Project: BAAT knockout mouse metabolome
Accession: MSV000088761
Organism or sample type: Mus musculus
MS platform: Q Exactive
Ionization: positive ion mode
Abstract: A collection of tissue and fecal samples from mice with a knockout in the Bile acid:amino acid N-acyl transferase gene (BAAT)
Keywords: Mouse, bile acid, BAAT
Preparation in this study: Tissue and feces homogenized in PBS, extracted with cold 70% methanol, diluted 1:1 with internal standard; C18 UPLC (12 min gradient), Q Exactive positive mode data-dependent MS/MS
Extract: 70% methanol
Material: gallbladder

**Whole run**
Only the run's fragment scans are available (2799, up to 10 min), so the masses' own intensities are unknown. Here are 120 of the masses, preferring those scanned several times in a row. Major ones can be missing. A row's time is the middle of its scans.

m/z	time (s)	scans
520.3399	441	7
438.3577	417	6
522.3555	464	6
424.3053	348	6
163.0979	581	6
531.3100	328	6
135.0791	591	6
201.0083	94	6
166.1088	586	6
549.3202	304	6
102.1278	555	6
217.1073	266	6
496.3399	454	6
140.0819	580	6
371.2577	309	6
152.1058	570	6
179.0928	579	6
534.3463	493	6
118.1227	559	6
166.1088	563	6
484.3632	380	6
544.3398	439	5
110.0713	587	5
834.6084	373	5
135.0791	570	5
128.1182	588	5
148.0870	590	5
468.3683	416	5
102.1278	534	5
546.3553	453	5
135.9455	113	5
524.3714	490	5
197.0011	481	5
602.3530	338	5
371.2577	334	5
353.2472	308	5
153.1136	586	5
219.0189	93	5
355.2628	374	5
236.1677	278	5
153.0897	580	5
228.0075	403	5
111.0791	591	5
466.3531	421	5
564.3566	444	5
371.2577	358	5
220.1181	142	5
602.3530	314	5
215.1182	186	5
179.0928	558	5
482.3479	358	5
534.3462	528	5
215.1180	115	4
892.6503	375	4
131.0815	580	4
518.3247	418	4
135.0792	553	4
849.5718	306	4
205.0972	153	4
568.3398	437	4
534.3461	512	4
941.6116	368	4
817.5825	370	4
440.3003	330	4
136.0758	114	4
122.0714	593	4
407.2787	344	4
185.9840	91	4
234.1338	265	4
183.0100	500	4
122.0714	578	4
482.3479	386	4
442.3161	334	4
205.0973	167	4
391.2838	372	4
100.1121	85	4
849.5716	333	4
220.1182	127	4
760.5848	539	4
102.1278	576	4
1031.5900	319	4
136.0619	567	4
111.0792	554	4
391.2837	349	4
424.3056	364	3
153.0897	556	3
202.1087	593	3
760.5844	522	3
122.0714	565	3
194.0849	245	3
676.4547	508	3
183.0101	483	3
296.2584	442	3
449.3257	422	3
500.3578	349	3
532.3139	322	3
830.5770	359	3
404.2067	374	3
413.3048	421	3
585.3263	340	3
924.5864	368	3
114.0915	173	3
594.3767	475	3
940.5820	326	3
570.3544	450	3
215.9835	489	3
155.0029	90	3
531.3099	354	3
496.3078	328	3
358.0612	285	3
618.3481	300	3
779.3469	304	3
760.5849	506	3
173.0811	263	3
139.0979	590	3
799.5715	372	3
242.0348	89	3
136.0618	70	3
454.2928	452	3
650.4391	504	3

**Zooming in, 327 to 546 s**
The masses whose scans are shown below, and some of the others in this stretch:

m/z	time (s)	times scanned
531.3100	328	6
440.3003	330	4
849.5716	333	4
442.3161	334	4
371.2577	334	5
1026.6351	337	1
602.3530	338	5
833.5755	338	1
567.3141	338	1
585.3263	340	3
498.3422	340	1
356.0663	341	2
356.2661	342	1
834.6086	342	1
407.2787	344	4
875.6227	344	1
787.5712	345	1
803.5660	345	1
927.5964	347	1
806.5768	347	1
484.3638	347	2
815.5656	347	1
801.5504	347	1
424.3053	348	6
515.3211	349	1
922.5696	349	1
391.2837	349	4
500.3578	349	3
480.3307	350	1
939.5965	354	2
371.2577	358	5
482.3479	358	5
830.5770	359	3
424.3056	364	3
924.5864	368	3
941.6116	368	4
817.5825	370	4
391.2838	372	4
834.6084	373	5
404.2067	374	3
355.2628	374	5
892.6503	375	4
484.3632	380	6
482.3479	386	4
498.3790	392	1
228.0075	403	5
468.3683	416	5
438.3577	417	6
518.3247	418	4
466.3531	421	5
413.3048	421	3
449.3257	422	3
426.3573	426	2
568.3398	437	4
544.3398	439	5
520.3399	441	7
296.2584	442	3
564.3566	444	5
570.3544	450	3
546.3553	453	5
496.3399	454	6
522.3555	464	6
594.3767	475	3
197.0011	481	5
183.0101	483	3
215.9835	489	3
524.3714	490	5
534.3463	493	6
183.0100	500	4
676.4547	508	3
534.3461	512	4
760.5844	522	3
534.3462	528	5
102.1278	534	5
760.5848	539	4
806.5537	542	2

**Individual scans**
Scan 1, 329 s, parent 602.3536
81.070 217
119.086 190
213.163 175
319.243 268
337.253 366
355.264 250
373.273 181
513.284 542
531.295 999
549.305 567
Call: [M+NH4]+ of C30H48O11; a weak lead is choloyl-24-O-(beta-glucuronate), CC(CCC(=O)OC1OC(C(=O)O)C(O)C(O)C1O)C1CCC2C3C(O)CC4CC(O)CCC4(C)C3CC(O)C12C or something close to it. Estimated probability 0.52. Likely class: Steroids and steroid derivatives.
Possible structures for C30H48O11 [M+NH4]+ (probability): 0.16 choloyl-24-O-(beta-glucuronate), CC(CCC(=O)OC1OC(C(=O)O)C(O)C(O)C1O)C1CCC2C3C(O)CC4CC(O)CCC4(C)C3CC(O)C12C; 0.05 Cholic acid glucuronide, CC(CCC(=O)O)C1CCC2C3C(O)CC4CC(OC5OC(C(=O)O)C(O)C(O)C5O)CCC4(C)C3CC(O)C12C; 0.79 something else
Annotated peaks: m/z 549.305 C30H45O9+ loss of 2 H2O + NH3; m/z 531.295 C30H43O8+; m/z 513.284 C30H41O7+; m/z 373.273 C24H37O3+; m/z 319.243 C24H31+; m/z 213.163 C16H21+; m/z 119.086 C9H11+; m/z 81.070 C6H9+

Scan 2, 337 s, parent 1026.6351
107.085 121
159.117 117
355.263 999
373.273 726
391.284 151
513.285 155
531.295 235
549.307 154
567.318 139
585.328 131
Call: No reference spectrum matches. Formula: undetermined. Small ions: 159.117 C12H15+, 107.085 C8H11+.

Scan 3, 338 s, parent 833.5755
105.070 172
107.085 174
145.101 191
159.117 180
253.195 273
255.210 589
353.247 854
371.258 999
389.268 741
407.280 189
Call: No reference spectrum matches. Formula: undetermined. Small ions: 159.117 C12H15+, 145.101 C11H13+, 107.085 C8H11+, 105.070 C8H9+.

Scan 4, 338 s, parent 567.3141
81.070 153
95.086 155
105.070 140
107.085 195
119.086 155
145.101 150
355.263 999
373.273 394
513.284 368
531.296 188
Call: Elutes with scan 1, and together they fit one molecule, C30H48O11, as [M+NH4]+ there and [M+H-H2O]+ here. That would make the ion C30H47O10+.
Annotated peaks: m/z 531.296 C30H43O8+ loss of 2 H2O; m/z 513.284 C30H41O7+ loss of 3 H2O; m/z 373.273 C24H37O3+; m/z 355.263 C24H35O2+; m/z 145.101 C11H13+; m/z 119.086 C9H11+; m/z 107.085 C8H11+; m/z 105.070 C8H9+; m/z 95.086 C7H11+; m/z 81.070 C6H9+

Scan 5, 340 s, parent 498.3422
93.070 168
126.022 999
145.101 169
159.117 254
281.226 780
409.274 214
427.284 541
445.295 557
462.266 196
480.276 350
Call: Best ion formula, uncertain: C27H48NO7+. Estimated probability 0.69. Likely class: Steroids and steroid derivatives.
Annotated peaks: m/z 445.295 C27H41O5+ loss of 2 H2O + NH3; m/z 427.284 C27H39O4+; m/z 409.274 C27H37O3+; m/z 159.117 C12H15+; m/z 145.101 C11H13+; m/z 93.070 C7H9+

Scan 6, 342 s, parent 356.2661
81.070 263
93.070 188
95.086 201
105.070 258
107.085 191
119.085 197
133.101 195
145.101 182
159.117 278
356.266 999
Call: The ion is C24H35O2+. What was isolated is the M+1 isotope of that ion. Estimated probability 0.97.

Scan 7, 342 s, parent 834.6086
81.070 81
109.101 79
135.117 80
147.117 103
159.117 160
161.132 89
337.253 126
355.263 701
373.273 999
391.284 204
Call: [2M+NH4]+ of C24H40O5; best candidate, uncertain: cholic acid, CC(CCC(=O)O)C1CCC2C3C(O)CC4CC(O)CCC4(C)C3CC(O)C12C. Estimated probability 0.53. Likely class: Steroids and steroid derivatives. This ion alone may not settle the call.
Annotated peaks: m/z 391.284 C24H39O4+; m/z 373.273 C24H37O3+; m/z 355.263 C24H35O2+; m/z 337.253 C24H33O+; m/z 161.132 C12H17+; m/z 159.117 C12H15+; m/z 147.117 C11H15+; m/z 135.117 C10H15+; m/z 109.101 C8H13+; m/z 81.070 C6H9+

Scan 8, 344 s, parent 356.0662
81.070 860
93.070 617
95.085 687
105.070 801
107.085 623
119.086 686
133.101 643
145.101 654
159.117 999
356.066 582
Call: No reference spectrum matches. Formula: undetermined. Small ions: 145.101 C11H13+, 133.101 C10H13+, 119.086 C9H11+, 107.085 C8H11+, 105.070 C8H9+, 95.085 C7H11+, 93.070 C7H9+, 81.070 C6H9+.

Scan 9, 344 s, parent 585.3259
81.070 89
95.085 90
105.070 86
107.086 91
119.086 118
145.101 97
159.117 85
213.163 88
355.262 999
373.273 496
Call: This mass peaks at the same time as that of scan 1, and the two masses fit one molecule, C30H48O11, as [M+NH4]+ there and [M+H]+ here. From this scan alone: Likely Cholic acid glucuronide, CC(CCC(=O)O)C1CCC2C3C(O)CC4CC(OC5OC(C(=O)O)C(O)C(O)C5O)CCC4(C)C3CC(O)C12C or a close isomer (C30H48O11, [M+H]+). Estimated probability 0.87. Likely class: Steroids and steroid derivatives.
Annotated peaks: m/z 373.273 C24H37O3+; m/z 355.262 C24H35O2+; m/z 213.163 C16H21+; m/z 159.117 C12H15+; m/z 145.101 C11H13+; m/z 119.086 C9H11+; m/z 107.086 C8H11+; m/z 105.070 C8H9+; m/z 95.085 C7H11+; m/z 81.070 C6H9+

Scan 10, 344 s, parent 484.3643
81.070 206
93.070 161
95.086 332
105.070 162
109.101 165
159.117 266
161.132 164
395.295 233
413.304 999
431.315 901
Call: Likely formula C27H46O6 ([M+NH4]+, ion C27H50NO6+). Estimated probability 0.97.
Possible structures for C27H46O6 [M+NH4]+ (probability): 0.16 CC(CCC(O)C(C)C(=O)O)C1CCC2C3C(O)CC4CC(O)CCC4(C)C3CC(O)C12C; 0.15 CC(CCCC(CO)C(=O)O)C1CCC2C3C(O)CC4CC(O)CCC4(C)C3CC(O)C12C; 0.09 CC(CC(O)CC(C)C1CCC2C3C(O)CC4CC(O)CCC4(C)C3CC(O)C12C)C(=O)O; 0.04 CC(CCCC(C)C1CCC2C3C(O)C(O)C4CC(O)CCC4(C)C3CC(O)C12C)C(=O)O; 0.03 CC(CCC(O)C(C)C1CCC2C3C(O)CC4CC(O)CCC4(C)C3CC(O)C12C)C(=O)O; 0.53 something else
Annotated peaks: m/z 431.315 C27H43O4+ loss of 2 H2O + NH3; m/z 413.304 C27H41O3+; m/z 395.295 C27H39O2+; m/z 161.132 C12H17+; m/z 159.117 C12H15+; m/z 109.101 C8H13+; m/z 105.070 C8H9+; m/z 95.086 C7H11+; m/z 93.070 C7H9+; m/z 81.070 C6H9+

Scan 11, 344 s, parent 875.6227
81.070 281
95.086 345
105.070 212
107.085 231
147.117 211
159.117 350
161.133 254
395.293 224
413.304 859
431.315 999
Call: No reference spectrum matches. Formula: undetermined. Small ions: 161.133 C12H17+, 159.117 C12H15+, 147.117 C11H15+, 107.085 C8H11+, 105.070 C8H9+, 95.086 C7H11+, 81.070 C6H9+.

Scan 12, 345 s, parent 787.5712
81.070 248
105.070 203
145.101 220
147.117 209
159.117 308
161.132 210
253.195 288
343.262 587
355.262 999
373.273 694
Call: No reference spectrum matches. Formula: undetermined. Small ions: 161.132 C12H17+, 159.117 C12H15+, 147.117 C11H15+, 145.101 C11H13+, 105.070 C8H9+, 81.070 C6H9+.

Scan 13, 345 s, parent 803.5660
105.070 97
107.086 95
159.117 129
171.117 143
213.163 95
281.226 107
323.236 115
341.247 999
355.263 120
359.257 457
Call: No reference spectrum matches. Formula: undetermined. Small ions: 171.117 C13H15+, 159.117 C12H15+, 107.086 C8H11+, 105.070 C8H9+.

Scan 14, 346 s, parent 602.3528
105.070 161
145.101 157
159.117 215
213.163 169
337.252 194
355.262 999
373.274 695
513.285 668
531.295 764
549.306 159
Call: Comes out with scan 9, and together they fit one molecule, C30H48O11, as [M+H]+ there and [M+NH4]+ here. That would make the ion C30H52NO11+.
Annotated peaks: m/z 549.306 C30H45O9+ loss of 2 H2O + NH3; m/z 531.295 C30H43O8+; m/z 513.285 C30H41O7+; m/z 373.274 C24H37O3+; m/z 213.163 C16H21+; m/z 159.117 C12H15+; m/z 145.101 C11H13+; m/z 105.070 C8H9+

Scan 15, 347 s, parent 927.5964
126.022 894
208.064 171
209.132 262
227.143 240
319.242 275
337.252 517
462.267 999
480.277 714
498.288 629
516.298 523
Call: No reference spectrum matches. Formula: undetermined.

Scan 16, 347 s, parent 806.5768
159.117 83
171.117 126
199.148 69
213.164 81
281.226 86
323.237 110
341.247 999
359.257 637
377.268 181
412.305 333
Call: Best ion formula, uncertain: C46H80NO10+. This ion alone may not settle the call. Estimated probability 0.59.
Annotated peaks: m/z 412.305 C23H42NO5+; m/z 377.268 C23H37O4+; m/z 359.257 C23H35O3+; m/z 341.247 C23H33O2+; m/z 323.237 C23H31O+; m/z 281.226 C21H29+; m/z 213.164 C16H21+; m/z 199.148 C15H19+; m/z 171.117 C13H15+; m/z 159.117 C12H15+

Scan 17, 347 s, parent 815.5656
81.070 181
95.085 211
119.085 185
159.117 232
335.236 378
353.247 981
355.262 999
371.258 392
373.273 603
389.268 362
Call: Best ion formula, uncertain: C48H79O10+. This ion alone may not settle the call. Estimated probability 0.67.
Annotated peaks: m/z 389.268 C24H37O4+; m/z 373.273 C24H37O3+; m/z 371.258 C24H35O3+; m/z 355.262 C24H35O2+; m/z 353.247 C24H33O2+; m/z 335.236 C24H31O+; m/z 159.117 C12H15+; m/z 119.085 C9H11+; m/z 95.085 C7H11+; m/z 81.070 C6H9+

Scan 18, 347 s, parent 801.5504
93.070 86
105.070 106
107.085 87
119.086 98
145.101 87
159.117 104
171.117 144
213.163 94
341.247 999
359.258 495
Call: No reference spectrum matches. Formula: undetermined. Small ions: 171.117 C13H15+, 159.117 C12H15+, 145.101 C11H13+, 119.086 C9H11+, 107.085 C8H11+, 105.070 C8H9+, 93.070 C7H9+.

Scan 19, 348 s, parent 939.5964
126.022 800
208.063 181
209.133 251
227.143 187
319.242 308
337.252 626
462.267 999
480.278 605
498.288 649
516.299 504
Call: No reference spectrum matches. Formula: undetermined.

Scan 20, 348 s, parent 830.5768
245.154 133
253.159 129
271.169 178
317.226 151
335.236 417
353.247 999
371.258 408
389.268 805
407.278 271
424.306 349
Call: Likely 3-Dehydrocholic acid, CC(CCC(=O)O)C1CCC2C3C(O)CC4CC(=O)CCC4(C)C3CC(O)C12C or a close isomer (C24H38O5, [2M+NH4]+). This ion alone may not settle the call. Estimated probability 0.76.
Annotated peaks: m/z 424.306 C24H42NO5+; m/z 407.278 C24H39O5+; m/z 389.268 C24H37O4+; m/z 371.258 C24H35O3+; m/z 353.247 C24H33O2+; m/z 335.236 C24H31O+; m/z 317.226 C24H29+; m/z 271.169 C18H23O2+; m/z 253.159 C18H21O+; m/z 245.154 C16H21O2+

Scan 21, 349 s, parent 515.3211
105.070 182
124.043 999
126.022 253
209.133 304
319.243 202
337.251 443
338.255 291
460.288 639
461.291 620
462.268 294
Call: [M+H]+ of C27H47NO6S; a weak lead is CC(CCC(=O)NCCS(C)(=O)=O)C1CCC2C3C(O)CC4CC(O)CCC4(C)C3CC(O)C12C or something close to it. Estimated probability 0.50. Likely class: Steroids and steroid derivatives. What was isolated is the M+1 isotope of that ion.

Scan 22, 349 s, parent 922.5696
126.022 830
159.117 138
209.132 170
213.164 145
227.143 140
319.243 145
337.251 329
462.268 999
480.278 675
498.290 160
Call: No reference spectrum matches. Formula: undetermined. Small ions: 159.117 C12H15+.

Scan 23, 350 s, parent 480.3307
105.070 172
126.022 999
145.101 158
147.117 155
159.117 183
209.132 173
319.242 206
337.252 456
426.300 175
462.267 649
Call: Best ion formula, uncertain: C27H46NO6+. Estimated probability 0.80. Likely class: Steroids and steroid derivatives.
Annotated peaks: m/z 426.300 C27H40NO3+ loss of 3 H2O; m/z 337.252 C24H33O+; m/z 319.242 C24H31+; m/z 209.132 C16H17+; m/z 159.117 C12H15+; m/z 147.117 C11H15+; m/z 145.101 C11H13+; m/z 105.070 C8H9+

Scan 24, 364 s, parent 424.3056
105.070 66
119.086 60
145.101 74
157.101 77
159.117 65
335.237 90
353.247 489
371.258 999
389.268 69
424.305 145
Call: This mass peaks at the same time as that of scan 20, and together they fit one molecule, C24H38O5, as [2M+NH4]+ there and [M+NH4]+ here. Neutral formula C24H38O5 ([M+NH4]+); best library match 3-Dehydrocholic acid, SMILES CC(CCC(=O)O)C1CCC2C3C(O)CC4CC(=O)CCC4(C)C3CC(O)C12C.
Annotated peaks: m/z 424.305 C24H42NO5+ (precursor); m/z 371.258 C24H35O3+ loss of 2 H2O + NH3; m/z 353.247 C24H33O2+; m/z 335.237 C24H31O+; m/z 159.117 C12H15+; m/z 157.101 C12H13+; m/z 145.101 C11H13+; m/z 119.086 C9H11+; m/z 105.070 C8H9+

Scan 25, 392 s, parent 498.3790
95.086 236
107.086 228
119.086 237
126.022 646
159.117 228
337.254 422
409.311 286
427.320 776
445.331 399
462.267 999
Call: Likely formula C28H48O6 ([M+NH4]+, ion C28H52NO6+). Estimated probability 0.95.
Possible structures for C28H48O6 [M+NH4]+ (probability): 0.08 COC(=O)C(CO)CCCC(C)C1CCC2C3C(O)CC4CC(O)CCC4(C)C3CC(O)C12C; 0.07 CC(C)C(CCC(C)C1CCC2C3C(O)CC4CC(O)C(O)CC4(C)C3CC(O)C12C)C(=O)O; 0.06 CC(CCC(C)(O)C(C)C(=O)O)C1CCC2C3C(O)CC4CC(O)CCC4(C)C3CC(O)C12C; 0.79 something else
Annotated peaks: m/z 445.331 C28H45O4+ loss of 2 H2O + NH3; m/z 427.320 C28H43O3+; m/z 409.311 C28H41O2+; m/z 159.117 C12H15+; m/z 119.086 C9H11+; m/z 107.086 C8H11+; m/z 95.086 C7H11+

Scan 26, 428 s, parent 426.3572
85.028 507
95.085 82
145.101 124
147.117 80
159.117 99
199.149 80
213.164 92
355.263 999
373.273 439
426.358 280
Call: The ion is C25H48NO4+. Some main peaks are unassigned, so the spectrum may be mixed.

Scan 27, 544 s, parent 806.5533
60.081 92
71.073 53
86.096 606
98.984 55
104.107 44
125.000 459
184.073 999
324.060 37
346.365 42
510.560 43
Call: Likely formula C42H80NO11P ([M+H]+, ion C42H81NO11P+). Estimated probability 0.79. Likely class: Glycerophospholipids.
Annotated peaks: m/z 510.560 C34H72NO+; m/z 184.073 C5H15NO4P+; m/z 125.000 C2H6O4P+; m/z 104.107 C5H14NO+; m/z 98.984 H4O4P+; m/z 86.096 C5H12N+; m/z 60.081 C3H10N+

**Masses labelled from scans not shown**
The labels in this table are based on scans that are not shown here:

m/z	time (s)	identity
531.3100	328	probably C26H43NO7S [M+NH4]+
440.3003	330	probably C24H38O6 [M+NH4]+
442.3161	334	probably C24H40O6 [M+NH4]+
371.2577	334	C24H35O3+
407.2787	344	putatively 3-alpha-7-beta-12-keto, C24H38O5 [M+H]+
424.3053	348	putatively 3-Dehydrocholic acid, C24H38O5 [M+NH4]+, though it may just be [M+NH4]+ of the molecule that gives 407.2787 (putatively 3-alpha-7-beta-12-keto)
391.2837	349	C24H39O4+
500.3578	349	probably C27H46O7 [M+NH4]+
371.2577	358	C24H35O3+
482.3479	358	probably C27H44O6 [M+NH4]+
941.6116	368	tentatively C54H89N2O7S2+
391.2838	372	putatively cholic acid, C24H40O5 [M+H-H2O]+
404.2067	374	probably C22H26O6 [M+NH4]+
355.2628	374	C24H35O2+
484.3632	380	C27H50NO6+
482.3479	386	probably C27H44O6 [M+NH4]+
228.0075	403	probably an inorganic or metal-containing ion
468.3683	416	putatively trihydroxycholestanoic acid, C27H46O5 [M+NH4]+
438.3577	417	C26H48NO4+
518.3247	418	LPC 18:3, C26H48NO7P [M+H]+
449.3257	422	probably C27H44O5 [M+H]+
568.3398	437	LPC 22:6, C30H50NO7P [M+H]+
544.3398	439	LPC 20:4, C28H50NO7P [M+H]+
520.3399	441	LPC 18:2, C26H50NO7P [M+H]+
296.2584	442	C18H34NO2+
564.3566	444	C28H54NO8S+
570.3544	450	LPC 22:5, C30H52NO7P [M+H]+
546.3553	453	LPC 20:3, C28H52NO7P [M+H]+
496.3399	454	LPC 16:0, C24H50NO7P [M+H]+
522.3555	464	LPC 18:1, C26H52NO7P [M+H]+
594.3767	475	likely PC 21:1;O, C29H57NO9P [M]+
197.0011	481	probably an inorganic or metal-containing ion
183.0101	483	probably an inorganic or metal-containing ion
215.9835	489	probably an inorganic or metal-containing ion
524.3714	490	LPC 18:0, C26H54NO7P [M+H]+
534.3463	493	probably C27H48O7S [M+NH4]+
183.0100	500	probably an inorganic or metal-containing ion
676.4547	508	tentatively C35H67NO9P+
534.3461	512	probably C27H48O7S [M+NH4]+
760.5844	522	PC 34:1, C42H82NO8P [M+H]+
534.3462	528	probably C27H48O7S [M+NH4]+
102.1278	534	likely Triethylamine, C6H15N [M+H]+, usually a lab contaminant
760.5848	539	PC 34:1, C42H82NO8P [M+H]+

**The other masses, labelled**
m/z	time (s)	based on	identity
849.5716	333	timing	probably [2M+H]+ of the molecule that gives 442.3161 (C24H40O6)
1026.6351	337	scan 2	unknown
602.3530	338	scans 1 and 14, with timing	tentatively choloyl-24-O-(beta-glucuronate) or an isomer, C30H48O11 [M+NH4]+, though it may just be [M+NH4]+ of the molecule that gives 585.3263 (likely Cholic acid glucuronide or an isomer)
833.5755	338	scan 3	unknown
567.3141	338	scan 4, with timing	probably [M+H-H2O]+ of the molecule that gives 585.3263 (likely Cholic acid glucuronide or an isomer)
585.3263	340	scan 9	likely Cholic acid glucuronide or an isomer, C30H48O11 [M+H]+
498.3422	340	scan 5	tentatively C27H48NO7+
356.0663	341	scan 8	unknown
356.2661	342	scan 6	perhaps an isotope peak of C24H35O2+
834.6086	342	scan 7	tentatively cholic acid, C24H40O5 [2M+NH4]+
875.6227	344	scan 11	unknown
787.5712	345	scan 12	unknown
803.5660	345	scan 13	unknown
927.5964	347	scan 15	unknown
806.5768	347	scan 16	tentatively C46H80NO10+
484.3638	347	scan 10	probably C27H46O6 [M+NH4]+
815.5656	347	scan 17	tentatively C48H79O10+
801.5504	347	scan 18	unknown
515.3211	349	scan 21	perhaps an isotope peak of C27H48NO6S+
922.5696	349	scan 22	unknown
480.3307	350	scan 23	tentatively C27H46NO6+
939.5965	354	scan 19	unknown
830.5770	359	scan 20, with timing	probably [2M+NH4]+ of the molecule that gives 424.3056 (putatively 3-Dehydrocholic acid)
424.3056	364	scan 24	putatively 3-Dehydrocholic acid, C24H38O5 [M+NH4]+
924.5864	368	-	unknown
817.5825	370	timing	probably [2M+H]+ of the molecule that gives 391.2838 (putatively cholic acid)
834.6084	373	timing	probably [2M+NH4]+ of the molecule that gives 391.2838 (putatively cholic acid)
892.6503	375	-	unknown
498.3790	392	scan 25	probably C28H48O6 [M+NH4]+
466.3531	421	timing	probably [M+NH4]+ of the molecule that gives 449.3257 (C27H44O5)
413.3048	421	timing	probably [M+H-2H2O]+ of the molecule that gives 449.3257 (C27H44O5)
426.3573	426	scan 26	probably C25H48NO4+ (the spectrum may be mixed)
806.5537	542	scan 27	probably C42H80NO11P [M+H]+

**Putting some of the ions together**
- At 334 s, 2 masses probably come from one molecule, C24H40O6: 442.3161 [M+NH4]+ and 849.5716 [2M+H]+.
- At 340 s, 2 masses probably come from one molecule, likely Cholic acid glucuronide or an isomer (C30H48O11): 585.3263 [M+H]+ and 567.3141 [M+H-H2O]+.
- At 364 s, 2 masses probably come from one molecule, putatively 3-Dehydrocholic acid (C24H38O5): 424.3056 [M+NH4]+ and 830.5770 [2M+NH4]+.
- At 372 s, 3 masses probably come from one molecule, putatively cholic acid (C24H40O5): 391.2838 [M+H-H2O]+, 817.5825 [2M+H]+ and 834.6084 [2M+NH4]+.
- At 422 s, 3 masses probably come from one molecule, C27H44O5: 449.3257 [M+H]+, 466.3531 [M+NH4]+ and 413.3048 [M+H-2H2O]+.